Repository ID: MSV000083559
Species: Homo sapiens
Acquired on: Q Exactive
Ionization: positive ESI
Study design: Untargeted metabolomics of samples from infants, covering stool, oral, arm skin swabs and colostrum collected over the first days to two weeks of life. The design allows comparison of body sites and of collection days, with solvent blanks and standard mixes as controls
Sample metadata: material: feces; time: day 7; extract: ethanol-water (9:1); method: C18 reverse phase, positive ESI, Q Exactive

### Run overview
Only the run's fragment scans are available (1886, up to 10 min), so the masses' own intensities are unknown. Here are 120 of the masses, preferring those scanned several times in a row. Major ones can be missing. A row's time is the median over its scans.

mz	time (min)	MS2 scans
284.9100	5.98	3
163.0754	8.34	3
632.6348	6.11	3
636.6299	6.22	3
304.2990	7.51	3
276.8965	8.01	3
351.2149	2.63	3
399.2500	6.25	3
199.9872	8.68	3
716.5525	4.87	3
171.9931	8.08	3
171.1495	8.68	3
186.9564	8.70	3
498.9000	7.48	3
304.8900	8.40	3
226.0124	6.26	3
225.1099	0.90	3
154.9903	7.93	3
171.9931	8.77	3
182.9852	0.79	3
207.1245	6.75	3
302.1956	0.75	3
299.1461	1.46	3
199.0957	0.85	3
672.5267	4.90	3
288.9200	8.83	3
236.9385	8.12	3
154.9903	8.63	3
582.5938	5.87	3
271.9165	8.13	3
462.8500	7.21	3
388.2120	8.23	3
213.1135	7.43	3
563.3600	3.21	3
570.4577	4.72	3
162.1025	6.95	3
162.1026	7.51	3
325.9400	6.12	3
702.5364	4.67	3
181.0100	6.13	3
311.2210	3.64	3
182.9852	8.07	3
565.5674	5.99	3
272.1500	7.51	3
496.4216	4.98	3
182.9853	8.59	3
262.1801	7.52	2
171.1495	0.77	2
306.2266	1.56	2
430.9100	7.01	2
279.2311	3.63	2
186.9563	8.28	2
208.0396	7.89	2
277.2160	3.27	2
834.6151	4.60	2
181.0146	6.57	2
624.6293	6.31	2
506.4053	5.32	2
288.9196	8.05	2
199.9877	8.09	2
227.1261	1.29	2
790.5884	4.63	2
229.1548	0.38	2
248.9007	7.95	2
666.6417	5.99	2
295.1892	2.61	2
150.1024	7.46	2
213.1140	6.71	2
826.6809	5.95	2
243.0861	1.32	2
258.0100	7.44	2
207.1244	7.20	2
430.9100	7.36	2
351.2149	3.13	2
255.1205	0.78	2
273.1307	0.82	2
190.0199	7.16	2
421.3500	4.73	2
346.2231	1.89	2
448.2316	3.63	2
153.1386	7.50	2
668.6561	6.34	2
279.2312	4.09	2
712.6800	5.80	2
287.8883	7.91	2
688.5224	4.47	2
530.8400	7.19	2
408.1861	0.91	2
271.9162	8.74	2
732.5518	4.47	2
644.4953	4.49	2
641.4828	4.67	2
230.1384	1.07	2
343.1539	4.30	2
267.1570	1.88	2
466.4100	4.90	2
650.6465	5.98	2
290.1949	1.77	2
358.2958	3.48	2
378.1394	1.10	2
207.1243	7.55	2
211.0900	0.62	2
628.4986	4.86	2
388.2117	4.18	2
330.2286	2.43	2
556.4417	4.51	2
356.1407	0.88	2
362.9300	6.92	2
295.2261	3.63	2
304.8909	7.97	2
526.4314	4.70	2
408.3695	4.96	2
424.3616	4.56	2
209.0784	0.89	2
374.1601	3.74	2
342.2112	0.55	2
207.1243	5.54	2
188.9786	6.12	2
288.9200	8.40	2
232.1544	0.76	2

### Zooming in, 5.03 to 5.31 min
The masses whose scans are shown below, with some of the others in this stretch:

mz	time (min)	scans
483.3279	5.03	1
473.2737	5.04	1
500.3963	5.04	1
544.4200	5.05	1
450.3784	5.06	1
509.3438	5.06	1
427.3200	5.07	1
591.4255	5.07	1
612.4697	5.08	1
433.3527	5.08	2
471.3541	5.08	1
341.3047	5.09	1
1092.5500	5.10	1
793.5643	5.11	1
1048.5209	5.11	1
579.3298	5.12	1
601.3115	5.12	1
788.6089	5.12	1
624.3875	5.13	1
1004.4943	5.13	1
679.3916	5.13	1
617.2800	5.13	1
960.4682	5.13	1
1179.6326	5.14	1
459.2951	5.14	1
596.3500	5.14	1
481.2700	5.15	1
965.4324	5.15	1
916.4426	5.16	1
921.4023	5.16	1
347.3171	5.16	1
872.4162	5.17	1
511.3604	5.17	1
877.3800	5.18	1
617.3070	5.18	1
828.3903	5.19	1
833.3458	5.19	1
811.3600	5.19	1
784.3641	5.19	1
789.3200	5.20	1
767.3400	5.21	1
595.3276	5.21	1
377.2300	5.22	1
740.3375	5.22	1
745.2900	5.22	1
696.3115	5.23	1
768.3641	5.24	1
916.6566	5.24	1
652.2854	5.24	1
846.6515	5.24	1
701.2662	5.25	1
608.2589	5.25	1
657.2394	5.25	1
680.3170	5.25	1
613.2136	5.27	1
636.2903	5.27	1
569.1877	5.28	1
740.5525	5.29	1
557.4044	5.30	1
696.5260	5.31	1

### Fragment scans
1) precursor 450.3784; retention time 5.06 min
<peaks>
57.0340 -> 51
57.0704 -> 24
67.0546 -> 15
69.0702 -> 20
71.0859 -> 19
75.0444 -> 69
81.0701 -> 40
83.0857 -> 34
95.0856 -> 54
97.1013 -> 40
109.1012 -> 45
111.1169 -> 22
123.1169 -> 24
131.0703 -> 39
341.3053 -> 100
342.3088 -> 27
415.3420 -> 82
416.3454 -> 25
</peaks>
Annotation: Tentatively 3-(2,3-Dihydroxypropoxy)-2-hydroxypropyl stearate, CCCCCCCCCCCCCCCCCC(=O)OCC(O)COCC(O)CO or a related isomer (C24H48O6, [M+NH4]+). (p = 0.53). Likely class: Glycerolipids.
Fragment ions:
- 57.0340 C3H5O+
- 57.0704 C4H9+
- 67.0546 C5H7+
- 69.0702 C5H9+
- 71.0859 C5H11+
- 75.0444 C3H7O2+
- 81.0701 C6H9+
- 83.0857 C6H11+
- 95.0856 C7H11+
- 97.1013 C7H13+
- 109.1012 C8H13+
- 111.1169 C8H15+
- 123.1169 C9H15+
- 131.0703 C6H11O3+
- 341.3053 C21H41O3+
- 415.3420 C24H47O5+

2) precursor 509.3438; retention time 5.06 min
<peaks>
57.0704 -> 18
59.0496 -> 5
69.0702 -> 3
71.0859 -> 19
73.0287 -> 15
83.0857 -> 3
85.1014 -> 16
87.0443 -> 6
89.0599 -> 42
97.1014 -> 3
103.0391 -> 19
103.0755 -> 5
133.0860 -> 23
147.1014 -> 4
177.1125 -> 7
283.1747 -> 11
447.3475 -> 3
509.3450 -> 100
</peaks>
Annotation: Best ion formula, uncertain: C27H50NaO7+. Another ion of the same compound would help confirm this. (p = 0.53).
Fragment ions:
- 57.0704 C4H9+
- 59.0496 C3H7O+
- 69.0702 C5H9+
- 71.0859 C5H11+
- 73.0287 C3H5O2+
- 83.0857 C6H11+
- 85.1014 C6H13+
- 87.0443 C4H7O2+
- 97.1014 C7H13+
- 103.0391 C4H7O3+
- 103.0755 C5H11O2+
- 147.1014 C7H15O3+
- 283.1747 C12H27O7+
- 447.3475 C26H48NaO4+
- 509.3450 precursor

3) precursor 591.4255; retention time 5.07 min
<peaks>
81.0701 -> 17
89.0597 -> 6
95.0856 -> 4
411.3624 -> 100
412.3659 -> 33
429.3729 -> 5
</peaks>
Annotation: Ion C35H59O7+, likely [M+H]+ of C35H58O7; structure open. (p = 0.85). Likely class: Steroids and steroid derivatives.
Fragment ions:
- 81.0701 C6H9+
- 95.0856 C7H11+
- 411.3624 C29H47O+
- 429.3729 C29H49O2+
Possible structures for C35H58O7 [M+H]+ (probability):
- CCC(CCC(C)C1CCC2C3C(=O)C=C4CC(OC5OC(CO)C(O)C(O)C5O)CCC4(C)C3CCC12C)C(C)C 49%
- something else 51%

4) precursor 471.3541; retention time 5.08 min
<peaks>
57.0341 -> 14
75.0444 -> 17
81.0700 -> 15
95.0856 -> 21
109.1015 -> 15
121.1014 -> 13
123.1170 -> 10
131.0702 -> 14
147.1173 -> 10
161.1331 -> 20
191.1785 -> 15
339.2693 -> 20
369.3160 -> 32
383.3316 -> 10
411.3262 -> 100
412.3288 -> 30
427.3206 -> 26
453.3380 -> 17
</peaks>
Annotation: Low-mass fragments fit 161.1331 C12H17+, 147.1173 C11H15+, 123.1170 C9H15+, 121.1014 C9H13+, 109.1015 C8H13+, 95.0856 C7H11+, 81.0700 C6H9+, 75.0444 C3H7O2+, 57.0341 C3H5O+.

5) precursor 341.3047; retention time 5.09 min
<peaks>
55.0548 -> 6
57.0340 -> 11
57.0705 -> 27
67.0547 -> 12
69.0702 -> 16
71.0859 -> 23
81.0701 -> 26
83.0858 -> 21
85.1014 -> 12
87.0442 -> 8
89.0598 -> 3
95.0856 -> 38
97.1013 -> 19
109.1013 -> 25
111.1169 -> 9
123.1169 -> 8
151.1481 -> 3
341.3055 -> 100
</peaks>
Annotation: Ion formula C21H41O3+; adduct and structure open. (p = 1.00).
Fragment ions:
- 55.0548 C4H7+
- 57.0340 C3H5O+
- 57.0705 C4H9+
- 67.0547 C5H7+
- 69.0702 C5H9+
- 71.0859 C5H11+
- 81.0701 C6H9+
- 83.0858 C6H11+
- 85.1014 C6H13+
- 87.0442 C4H7O2+
- 95.0856 C7H11+
- 97.1013 C7H13+
- 109.1013 C8H13+
- 111.1169 C8H15+
- 123.1169 C9H15+
- 151.1481 C11H19+
- 341.3055 precursor
Possible structures for C21H40O3 [M+H]+ (probability):
- (2-heptadec-8-enyl-1,3-dioxolan-4-yl)methanol, CCCCCCCCC=CCCCCCCCC1OCC(CO)O1 14%
- something else 86%

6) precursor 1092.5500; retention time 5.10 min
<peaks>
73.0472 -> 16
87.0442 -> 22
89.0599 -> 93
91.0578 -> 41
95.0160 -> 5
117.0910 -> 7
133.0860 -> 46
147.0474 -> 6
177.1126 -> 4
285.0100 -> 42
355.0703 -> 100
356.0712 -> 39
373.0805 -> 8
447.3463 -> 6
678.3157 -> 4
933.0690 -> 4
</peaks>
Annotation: Reads as siloxane background ion. (p = 0.95)

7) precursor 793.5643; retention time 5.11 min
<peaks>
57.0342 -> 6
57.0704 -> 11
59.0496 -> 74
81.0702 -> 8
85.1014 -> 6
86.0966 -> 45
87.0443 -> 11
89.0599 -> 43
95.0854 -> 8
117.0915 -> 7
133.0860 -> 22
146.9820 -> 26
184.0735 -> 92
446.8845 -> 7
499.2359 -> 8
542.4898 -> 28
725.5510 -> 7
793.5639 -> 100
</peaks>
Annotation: Low-mass fragments fit 95.0854 C7H11+, 89.0599 C4H9O2+, 87.0443 C4H7O2+, 86.0966 C5H12N+, 85.1014 C6H13+, 81.0702 C6H9+, 59.0496 C3H7O+, 57.0704 C4H9+, 57.0342 C3H5O+. Commonly read as 89.0599 (polyethylene glycol unit), though other structures fit.

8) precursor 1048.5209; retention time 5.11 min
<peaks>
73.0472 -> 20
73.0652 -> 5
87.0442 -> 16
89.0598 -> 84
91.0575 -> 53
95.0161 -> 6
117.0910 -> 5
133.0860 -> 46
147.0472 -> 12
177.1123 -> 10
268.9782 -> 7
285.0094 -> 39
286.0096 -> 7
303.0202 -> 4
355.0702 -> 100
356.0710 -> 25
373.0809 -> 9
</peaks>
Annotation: Reads as siloxane background ion. (p = 0.95)

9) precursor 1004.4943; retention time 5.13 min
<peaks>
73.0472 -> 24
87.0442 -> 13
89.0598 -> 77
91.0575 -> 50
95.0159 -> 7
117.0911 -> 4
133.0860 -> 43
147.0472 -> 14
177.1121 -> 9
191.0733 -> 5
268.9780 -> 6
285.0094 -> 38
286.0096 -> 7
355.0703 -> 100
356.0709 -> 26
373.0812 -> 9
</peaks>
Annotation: Low-mass fragments fit 89.0598 C4H9O2+, 87.0442 C4H7O2+. Commonly read as 89.0598 (polyethylene glycol unit), though other structures fit.

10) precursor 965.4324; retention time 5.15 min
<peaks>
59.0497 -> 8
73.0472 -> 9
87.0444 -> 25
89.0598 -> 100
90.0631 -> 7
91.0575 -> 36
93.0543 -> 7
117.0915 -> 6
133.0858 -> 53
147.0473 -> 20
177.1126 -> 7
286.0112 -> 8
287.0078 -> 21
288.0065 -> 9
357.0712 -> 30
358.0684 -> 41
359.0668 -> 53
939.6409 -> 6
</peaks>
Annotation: Low-mass fragments fit 117.0915 C6H13O2+, 93.0543 C3H9O3+, 89.0598 C4H9O2+, 87.0444 C4H7O2+, 59.0497 C3H7O+. Commonly read as 89.0598 (polyethylene glycol unit), though other structures fit.

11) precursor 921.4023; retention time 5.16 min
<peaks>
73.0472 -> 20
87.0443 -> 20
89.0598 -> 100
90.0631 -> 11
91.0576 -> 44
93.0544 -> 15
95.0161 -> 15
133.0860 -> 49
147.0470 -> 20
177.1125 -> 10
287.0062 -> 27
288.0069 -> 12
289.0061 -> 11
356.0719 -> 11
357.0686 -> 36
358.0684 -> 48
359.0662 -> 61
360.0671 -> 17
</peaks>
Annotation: Low-mass fragments fit 93.0544 C3H9O3+, 89.0598 C4H9O2+, 87.0443 C4H7O2+. Commonly read as 89.0598 (polyethylene glycol unit), though other structures fit.

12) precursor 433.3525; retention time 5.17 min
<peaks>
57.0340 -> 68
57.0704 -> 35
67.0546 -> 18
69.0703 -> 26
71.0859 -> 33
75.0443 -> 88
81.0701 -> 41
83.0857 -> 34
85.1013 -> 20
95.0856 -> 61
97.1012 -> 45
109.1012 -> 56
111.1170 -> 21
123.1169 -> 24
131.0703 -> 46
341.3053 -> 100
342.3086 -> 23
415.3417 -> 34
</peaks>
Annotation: Comes out with scan 1, and the two masses fit one molecule, C24H48O6, as [M+NH4]+ there and [M+H]+ here. Tentatively 3-(2,3-Dihydroxypropoxy)-2-hydroxypropyl stearate, CCCCCCCCCCCCCCCCCC(=O)OCC(O)COCC(O)CO or a related isomer (C24H48O6, [M+H]+). (p = 0.58). Likely class: Glycerolipids.
Fragment ions:
- 57.0340 C3H5O+
- 57.0704 C4H9+
- 67.0546 C5H7+
- 69.0703 C5H9+
- 71.0859 C5H11+
- 75.0443 C3H7O2+
- 81.0701 C6H9+
- 83.0857 C6H11+
- 85.1013 C6H13+
- 95.0856 C7H11+
- 97.1012 C7H13+
- 109.1012 C8H13+
- 111.1170 C8H15+
- 123.1169 C9H15+
- 131.0703 C6H11O3+
- 341.3053 C21H41O3+
- 415.3417 C24H47O5+

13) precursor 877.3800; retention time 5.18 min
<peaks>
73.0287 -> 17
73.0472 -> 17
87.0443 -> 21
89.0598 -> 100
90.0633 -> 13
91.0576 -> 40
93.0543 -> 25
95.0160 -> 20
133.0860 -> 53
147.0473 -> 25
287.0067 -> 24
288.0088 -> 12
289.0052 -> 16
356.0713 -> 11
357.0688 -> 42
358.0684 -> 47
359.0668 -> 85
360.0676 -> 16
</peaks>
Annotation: Low-mass fragments fit 93.0543 C3H9O3+, 89.0598 C4H9O2+, 87.0443 C4H7O2+, 73.0287 C3H5O2+. Commonly read as 89.0598 (polyethylene glycol unit), though other structures fit.

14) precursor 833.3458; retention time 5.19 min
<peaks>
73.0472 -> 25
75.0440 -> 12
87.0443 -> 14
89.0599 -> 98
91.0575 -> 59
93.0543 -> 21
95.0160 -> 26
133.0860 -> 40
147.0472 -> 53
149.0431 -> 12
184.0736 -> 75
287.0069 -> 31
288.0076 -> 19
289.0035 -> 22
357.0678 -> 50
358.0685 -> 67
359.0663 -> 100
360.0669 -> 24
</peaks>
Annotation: Low-mass fragments fit 93.0543 C3H9O3+, 89.0599 C4H9O2+, 87.0443 C4H7O2+, 75.0440 C3H7O2+. Commonly read as 89.0599 (polyethylene glycol unit), though other structures fit.

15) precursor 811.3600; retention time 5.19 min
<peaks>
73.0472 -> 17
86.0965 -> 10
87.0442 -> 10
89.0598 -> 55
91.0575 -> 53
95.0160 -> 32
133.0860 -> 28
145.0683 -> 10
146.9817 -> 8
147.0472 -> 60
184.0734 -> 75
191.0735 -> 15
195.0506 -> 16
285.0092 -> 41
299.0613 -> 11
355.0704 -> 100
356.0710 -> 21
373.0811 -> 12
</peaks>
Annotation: Low-mass fragments fit 89.0598 C4H9O2+, 87.0442 C4H7O2+, 86.0965 C5H12N+. Commonly read as 89.0598 (polyethylene glycol unit), though other structures fit.

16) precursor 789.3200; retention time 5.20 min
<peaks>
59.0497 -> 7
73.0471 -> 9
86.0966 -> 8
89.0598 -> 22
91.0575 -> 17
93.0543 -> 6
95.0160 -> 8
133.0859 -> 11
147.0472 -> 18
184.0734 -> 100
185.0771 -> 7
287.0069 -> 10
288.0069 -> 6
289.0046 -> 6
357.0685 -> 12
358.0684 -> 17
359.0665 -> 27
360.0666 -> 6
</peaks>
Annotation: Low-mass fragments fit 93.0543 C3H9O3+, 89.0598 C4H9O2+, 86.0966 C5H12N+, 59.0497 C3H7O+. Commonly read as 89.0598 (polyethylene glycol unit), though other structures fit.

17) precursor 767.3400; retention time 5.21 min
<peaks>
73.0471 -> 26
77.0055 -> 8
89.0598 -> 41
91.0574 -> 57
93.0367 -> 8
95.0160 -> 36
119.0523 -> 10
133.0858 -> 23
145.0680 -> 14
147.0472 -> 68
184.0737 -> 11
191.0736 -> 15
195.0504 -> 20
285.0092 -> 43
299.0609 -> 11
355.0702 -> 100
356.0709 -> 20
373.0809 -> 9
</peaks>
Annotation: Reads as siloxane background ion. (p = 0.95)

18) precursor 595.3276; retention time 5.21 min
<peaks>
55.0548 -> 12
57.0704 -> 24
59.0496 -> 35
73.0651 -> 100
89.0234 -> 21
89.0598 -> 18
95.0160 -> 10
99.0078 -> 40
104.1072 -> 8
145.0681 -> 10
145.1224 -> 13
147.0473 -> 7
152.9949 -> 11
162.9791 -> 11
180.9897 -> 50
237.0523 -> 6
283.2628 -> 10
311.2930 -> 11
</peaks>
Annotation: Low-mass fragments fit 104.1072 C5H14NO+, 99.0078 C4H3O3+, 89.0598 C4H9O2+, 89.0234 C3H5O3+, 59.0496 C3H7O+, 57.0704 C4H9+, 55.0548 C4H7+. Commonly read as 89.0598 (polyethylene glycol unit), though other structures fit.

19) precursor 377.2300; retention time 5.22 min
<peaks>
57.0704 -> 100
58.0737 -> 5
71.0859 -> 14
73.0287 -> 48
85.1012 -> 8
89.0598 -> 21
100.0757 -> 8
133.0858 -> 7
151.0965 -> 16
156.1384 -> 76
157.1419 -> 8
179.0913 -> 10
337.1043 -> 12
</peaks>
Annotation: Best ion formula, uncertain: C22H33O5+. Possibly formed in the source. (p = 0.86).
Fragment ions:
- 57.0704 C4H9+
- 71.0859 C5H11+
- 73.0287 C3H5O2+
- 85.1012 C6H13+
- 151.0965 C6H15O4+
- 179.0913 C7H15O5+

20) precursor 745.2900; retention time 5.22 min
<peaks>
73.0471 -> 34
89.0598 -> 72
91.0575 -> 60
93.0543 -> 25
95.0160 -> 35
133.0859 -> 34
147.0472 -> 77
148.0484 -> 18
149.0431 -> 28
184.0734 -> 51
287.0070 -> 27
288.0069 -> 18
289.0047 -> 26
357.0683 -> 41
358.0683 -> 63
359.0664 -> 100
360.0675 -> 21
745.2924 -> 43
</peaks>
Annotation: Low-mass fragments fit 93.0543 C3H9O3+, 89.0598 C4H9O2+. Commonly read as 89.0598 (polyethylene glycol unit), though other structures fit.

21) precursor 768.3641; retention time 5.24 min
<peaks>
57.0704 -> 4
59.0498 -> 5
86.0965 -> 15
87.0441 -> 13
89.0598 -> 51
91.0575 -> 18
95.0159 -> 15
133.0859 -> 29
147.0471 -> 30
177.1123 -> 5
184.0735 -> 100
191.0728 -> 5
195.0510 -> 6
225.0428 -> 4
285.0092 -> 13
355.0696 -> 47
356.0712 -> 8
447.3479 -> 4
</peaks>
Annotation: Low-mass fragments fit 89.0598 C4H9O2+, 87.0441 C4H7O2+, 86.0965 C5H12N+, 59.0498 C3H7O+. Commonly read as 89.0598 (polyethylene glycol unit), though other structures fit.

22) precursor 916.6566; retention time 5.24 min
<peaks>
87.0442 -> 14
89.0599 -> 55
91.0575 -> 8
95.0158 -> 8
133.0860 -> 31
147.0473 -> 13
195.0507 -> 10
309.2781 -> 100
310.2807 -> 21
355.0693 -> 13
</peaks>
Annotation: [M+NH4]+ of C46H90O16; probably CCCCCCCCC=CCCCCCCCC(=O)OCCOCCOCCOCCOCCOCCOCCOCCOCCOCCOCCOCCOCCOCCO or a near isomer. (p = 0.72).
Fragment ions:
- 87.0442 C4H7O2+
- 89.0599 C4H9O2+
- 133.0860 C6H13O3+
- 195.0507 C6H11O7+
- 309.2781 C20H37O2+

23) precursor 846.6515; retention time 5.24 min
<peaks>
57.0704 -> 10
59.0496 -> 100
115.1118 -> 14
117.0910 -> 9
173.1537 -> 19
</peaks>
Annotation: Low-mass fragments fit 59.0496 C3H7O+, 57.0704 C4H9+.

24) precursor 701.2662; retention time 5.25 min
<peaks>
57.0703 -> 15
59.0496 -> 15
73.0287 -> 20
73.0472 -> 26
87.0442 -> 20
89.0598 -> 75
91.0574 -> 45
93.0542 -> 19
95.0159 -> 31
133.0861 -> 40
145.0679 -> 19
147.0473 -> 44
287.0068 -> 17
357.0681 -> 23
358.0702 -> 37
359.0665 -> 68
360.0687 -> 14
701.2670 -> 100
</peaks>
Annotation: Low-mass fragments fit 93.0542 C3H9O3+, 89.0598 C4H9O2+, 87.0442 C4H7O2+, 73.0287 C3H5O2+, 59.0496 C3H7O+, 57.0703 C4H9+. Commonly read as 89.0598 (polyethylene glycol unit), though other structures fit.

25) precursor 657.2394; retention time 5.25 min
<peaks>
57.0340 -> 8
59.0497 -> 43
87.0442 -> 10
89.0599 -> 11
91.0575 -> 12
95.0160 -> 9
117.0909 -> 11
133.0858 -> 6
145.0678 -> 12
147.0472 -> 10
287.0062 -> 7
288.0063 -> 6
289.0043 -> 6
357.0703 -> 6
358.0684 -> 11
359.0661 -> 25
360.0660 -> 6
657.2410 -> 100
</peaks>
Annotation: Low-mass fragments fit 89.0599 C4H9O2+, 87.0442 C4H7O2+, 59.0497 C3H7O+, 57.0340 C3H5O+. Commonly read as 89.0599 (polyethylene glycol unit), though other structures fit.

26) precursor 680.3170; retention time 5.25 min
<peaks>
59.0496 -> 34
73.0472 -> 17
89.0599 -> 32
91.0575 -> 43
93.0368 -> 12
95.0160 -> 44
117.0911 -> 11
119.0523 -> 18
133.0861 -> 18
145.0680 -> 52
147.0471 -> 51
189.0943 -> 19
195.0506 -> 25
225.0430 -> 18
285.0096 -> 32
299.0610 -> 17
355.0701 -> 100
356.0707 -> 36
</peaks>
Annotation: Low-mass fragments fit 89.0599 C4H9O2+, 59.0496 C3H7O+. Commonly read as 89.0599 (polyethylene glycol unit), though other structures fit.

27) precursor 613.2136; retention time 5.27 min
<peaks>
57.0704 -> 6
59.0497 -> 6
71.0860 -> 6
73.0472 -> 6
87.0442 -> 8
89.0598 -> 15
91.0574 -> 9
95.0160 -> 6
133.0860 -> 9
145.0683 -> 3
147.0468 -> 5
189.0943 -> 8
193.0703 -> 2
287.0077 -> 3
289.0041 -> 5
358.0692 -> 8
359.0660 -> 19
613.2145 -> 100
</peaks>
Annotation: Low-mass fragments fit 89.0598 C4H9O2+, 87.0442 C4H7O2+, 71.0860 C5H11+, 59.0497 C3H7O+, 57.0704 C4H9+. Commonly read as 89.0598 (polyethylene glycol unit), though other structures fit.

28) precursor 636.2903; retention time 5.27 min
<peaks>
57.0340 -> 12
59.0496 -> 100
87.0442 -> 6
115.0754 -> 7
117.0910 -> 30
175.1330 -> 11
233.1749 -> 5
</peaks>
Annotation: Low-mass fragments fit 87.0442 C4H7O2+, 59.0496 C3H7O+, 57.0340 C3H5O+. Candidate ion formulas, none certain: C28H46NO15+ 0.12.

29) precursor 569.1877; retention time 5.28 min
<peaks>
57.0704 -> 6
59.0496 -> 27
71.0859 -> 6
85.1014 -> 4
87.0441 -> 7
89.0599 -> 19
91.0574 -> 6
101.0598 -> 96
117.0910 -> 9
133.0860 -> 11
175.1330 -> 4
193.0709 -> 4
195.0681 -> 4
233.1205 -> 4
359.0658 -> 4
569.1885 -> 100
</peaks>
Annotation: Low-mass fragments fit 89.0599 C4H9O2+, 87.0441 C4H7O2+, 71.0859 C5H11+, 59.0496 C3H7O+, 57.0704 C4H9+. Commonly read as 89.0599 (polyethylene glycol unit), though other structures fit.

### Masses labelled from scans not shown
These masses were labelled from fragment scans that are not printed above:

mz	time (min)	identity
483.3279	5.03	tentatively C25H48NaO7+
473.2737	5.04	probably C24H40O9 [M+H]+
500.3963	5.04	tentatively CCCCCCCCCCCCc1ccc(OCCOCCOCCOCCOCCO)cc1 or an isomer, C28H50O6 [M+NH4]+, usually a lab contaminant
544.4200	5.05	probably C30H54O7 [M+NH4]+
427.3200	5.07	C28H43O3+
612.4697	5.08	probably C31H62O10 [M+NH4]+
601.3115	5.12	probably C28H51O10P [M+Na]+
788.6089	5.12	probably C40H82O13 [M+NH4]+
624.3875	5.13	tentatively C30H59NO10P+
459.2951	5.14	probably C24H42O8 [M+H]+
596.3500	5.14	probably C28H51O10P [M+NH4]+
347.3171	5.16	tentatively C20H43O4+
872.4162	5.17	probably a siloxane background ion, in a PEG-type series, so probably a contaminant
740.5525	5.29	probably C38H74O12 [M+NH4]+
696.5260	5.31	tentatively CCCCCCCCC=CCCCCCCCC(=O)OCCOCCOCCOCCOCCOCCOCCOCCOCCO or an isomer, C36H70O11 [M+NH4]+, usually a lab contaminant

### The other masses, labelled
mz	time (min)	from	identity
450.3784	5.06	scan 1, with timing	probably [M+NH4]+ of the molecule that gives 433.3527 (C24H48O6), usually a lab contaminant
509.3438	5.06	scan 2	tentatively C27H50NaO7+
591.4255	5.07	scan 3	probably C35H58O7 [M+H]+
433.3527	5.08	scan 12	tentatively 3-(2,3-Dihydroxypropoxy)-2-hydroxypropyl stearate or an isomer, C24H48O6 [M+H]+, usually a lab contaminant
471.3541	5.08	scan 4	unknown
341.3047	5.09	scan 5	C21H41O3+
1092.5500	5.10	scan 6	probably a siloxane background ion, in a PEG-type series, so probably a contaminant
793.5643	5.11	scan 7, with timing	probably [M+Na]+ of the molecule that gives 788.6089 (C40H82O13)
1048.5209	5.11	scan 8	probably a siloxane background ion, in a PEG-type series, so probably a contaminant
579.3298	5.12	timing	probably [M+H]+ of the molecule that gives 601.3115 (C28H51O10P)
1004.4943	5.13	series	likely an ethoxylated polymer, in a series 44.026 Da apart in neutral mass
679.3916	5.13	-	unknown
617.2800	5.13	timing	probably [M+K]+ of the molecule that gives 596.3500 (C28H51O10P)
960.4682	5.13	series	likely an ethoxylated polymer, in a series 44.026 Da apart in neutral mass
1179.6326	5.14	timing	probably [2M+Na]+ of the molecule that gives 601.3115 (C28H51O10P)
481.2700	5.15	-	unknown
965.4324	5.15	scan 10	unknown
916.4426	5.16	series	likely an ethoxylated polymer, in a series 44.026 Da apart in neutral mass
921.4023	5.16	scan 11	unknown
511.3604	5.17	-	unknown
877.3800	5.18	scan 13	unknown
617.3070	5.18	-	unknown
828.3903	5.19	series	likely an ethoxylated polymer, in a series 44.026 Da apart in neutral mass
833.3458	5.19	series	likely an ethoxylated polymer, in a series 44.026 Da apart in neutral mass
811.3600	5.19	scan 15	unknown
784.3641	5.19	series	likely an ethoxylated polymer, in a series 44.026 Da apart in neutral mass
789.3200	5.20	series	likely an ethoxylated polymer, in a series 44.026 Da apart in neutral mass
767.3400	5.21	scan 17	probably a siloxane background ion
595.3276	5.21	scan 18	unknown
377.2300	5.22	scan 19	tentatively C22H33O5+
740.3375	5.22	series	likely an ethoxylated polymer, in a series 44.026 Da apart in neutral mass
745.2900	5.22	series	likely an ethoxylated polymer, in a series 44.026 Da apart in neutral mass
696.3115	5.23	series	likely an ethoxylated polymer, in a series 44.026 Da apart in neutral mass
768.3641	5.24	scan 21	unknown
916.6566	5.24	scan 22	likely CCCCCCCCC=CCCCCCCCC(=O)OCCOCCOCCOCCOCCOCCOCCOCCOCCOCCOCCOCCOCCOCCO or an isomer, C46H90O16 [M+NH4]+, usually a lab contaminant
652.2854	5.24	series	likely an ethoxylated polymer, in a series 44.026 Da apart in neutral mass
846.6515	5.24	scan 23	unknown
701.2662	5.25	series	likely an ethoxylated polymer, in a series 44.026 Da apart in neutral mass
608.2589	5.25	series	likely an ethoxylated polymer, in a series 44.026 Da apart in neutral mass
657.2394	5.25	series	likely an ethoxylated polymer, in a series 44.026 Da apart in neutral mass
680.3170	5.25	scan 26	unknown
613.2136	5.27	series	likely an ethoxylated polymer, in a series 44.026 Da apart in neutral mass
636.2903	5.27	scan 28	unknown
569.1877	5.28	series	likely an ethoxylated polymer, in a series 44.026 Da apart in neutral mass
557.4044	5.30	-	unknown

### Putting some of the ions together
- At 5.08 min, 2 masses probably come from one molecule, tentatively 3-(2,3-Dihydroxypropoxy)-2-hydroxypropyl stearate or an isomer (C24H48O6), usually a lab contaminant: 433.3527 [M+H]+ and 450.3784 [M+NH4]+.
- At 5.12 min, 3 masses probably come from one molecule, C28H51O10P: 601.3115 [M+Na]+, 579.3298 [M+H]+ and 1179.6326 [2M+Na]+.
- At 5.12 min, 2 masses probably come from one molecule, C40H82O13: 788.6089 [M+NH4]+ and 793.5643 [M+Na]+.
- At 5.14 min, 2 masses probably come from one molecule, C28H51O10P: 596.3500 [M+NH4]+ and 617.2800 [M+K]+.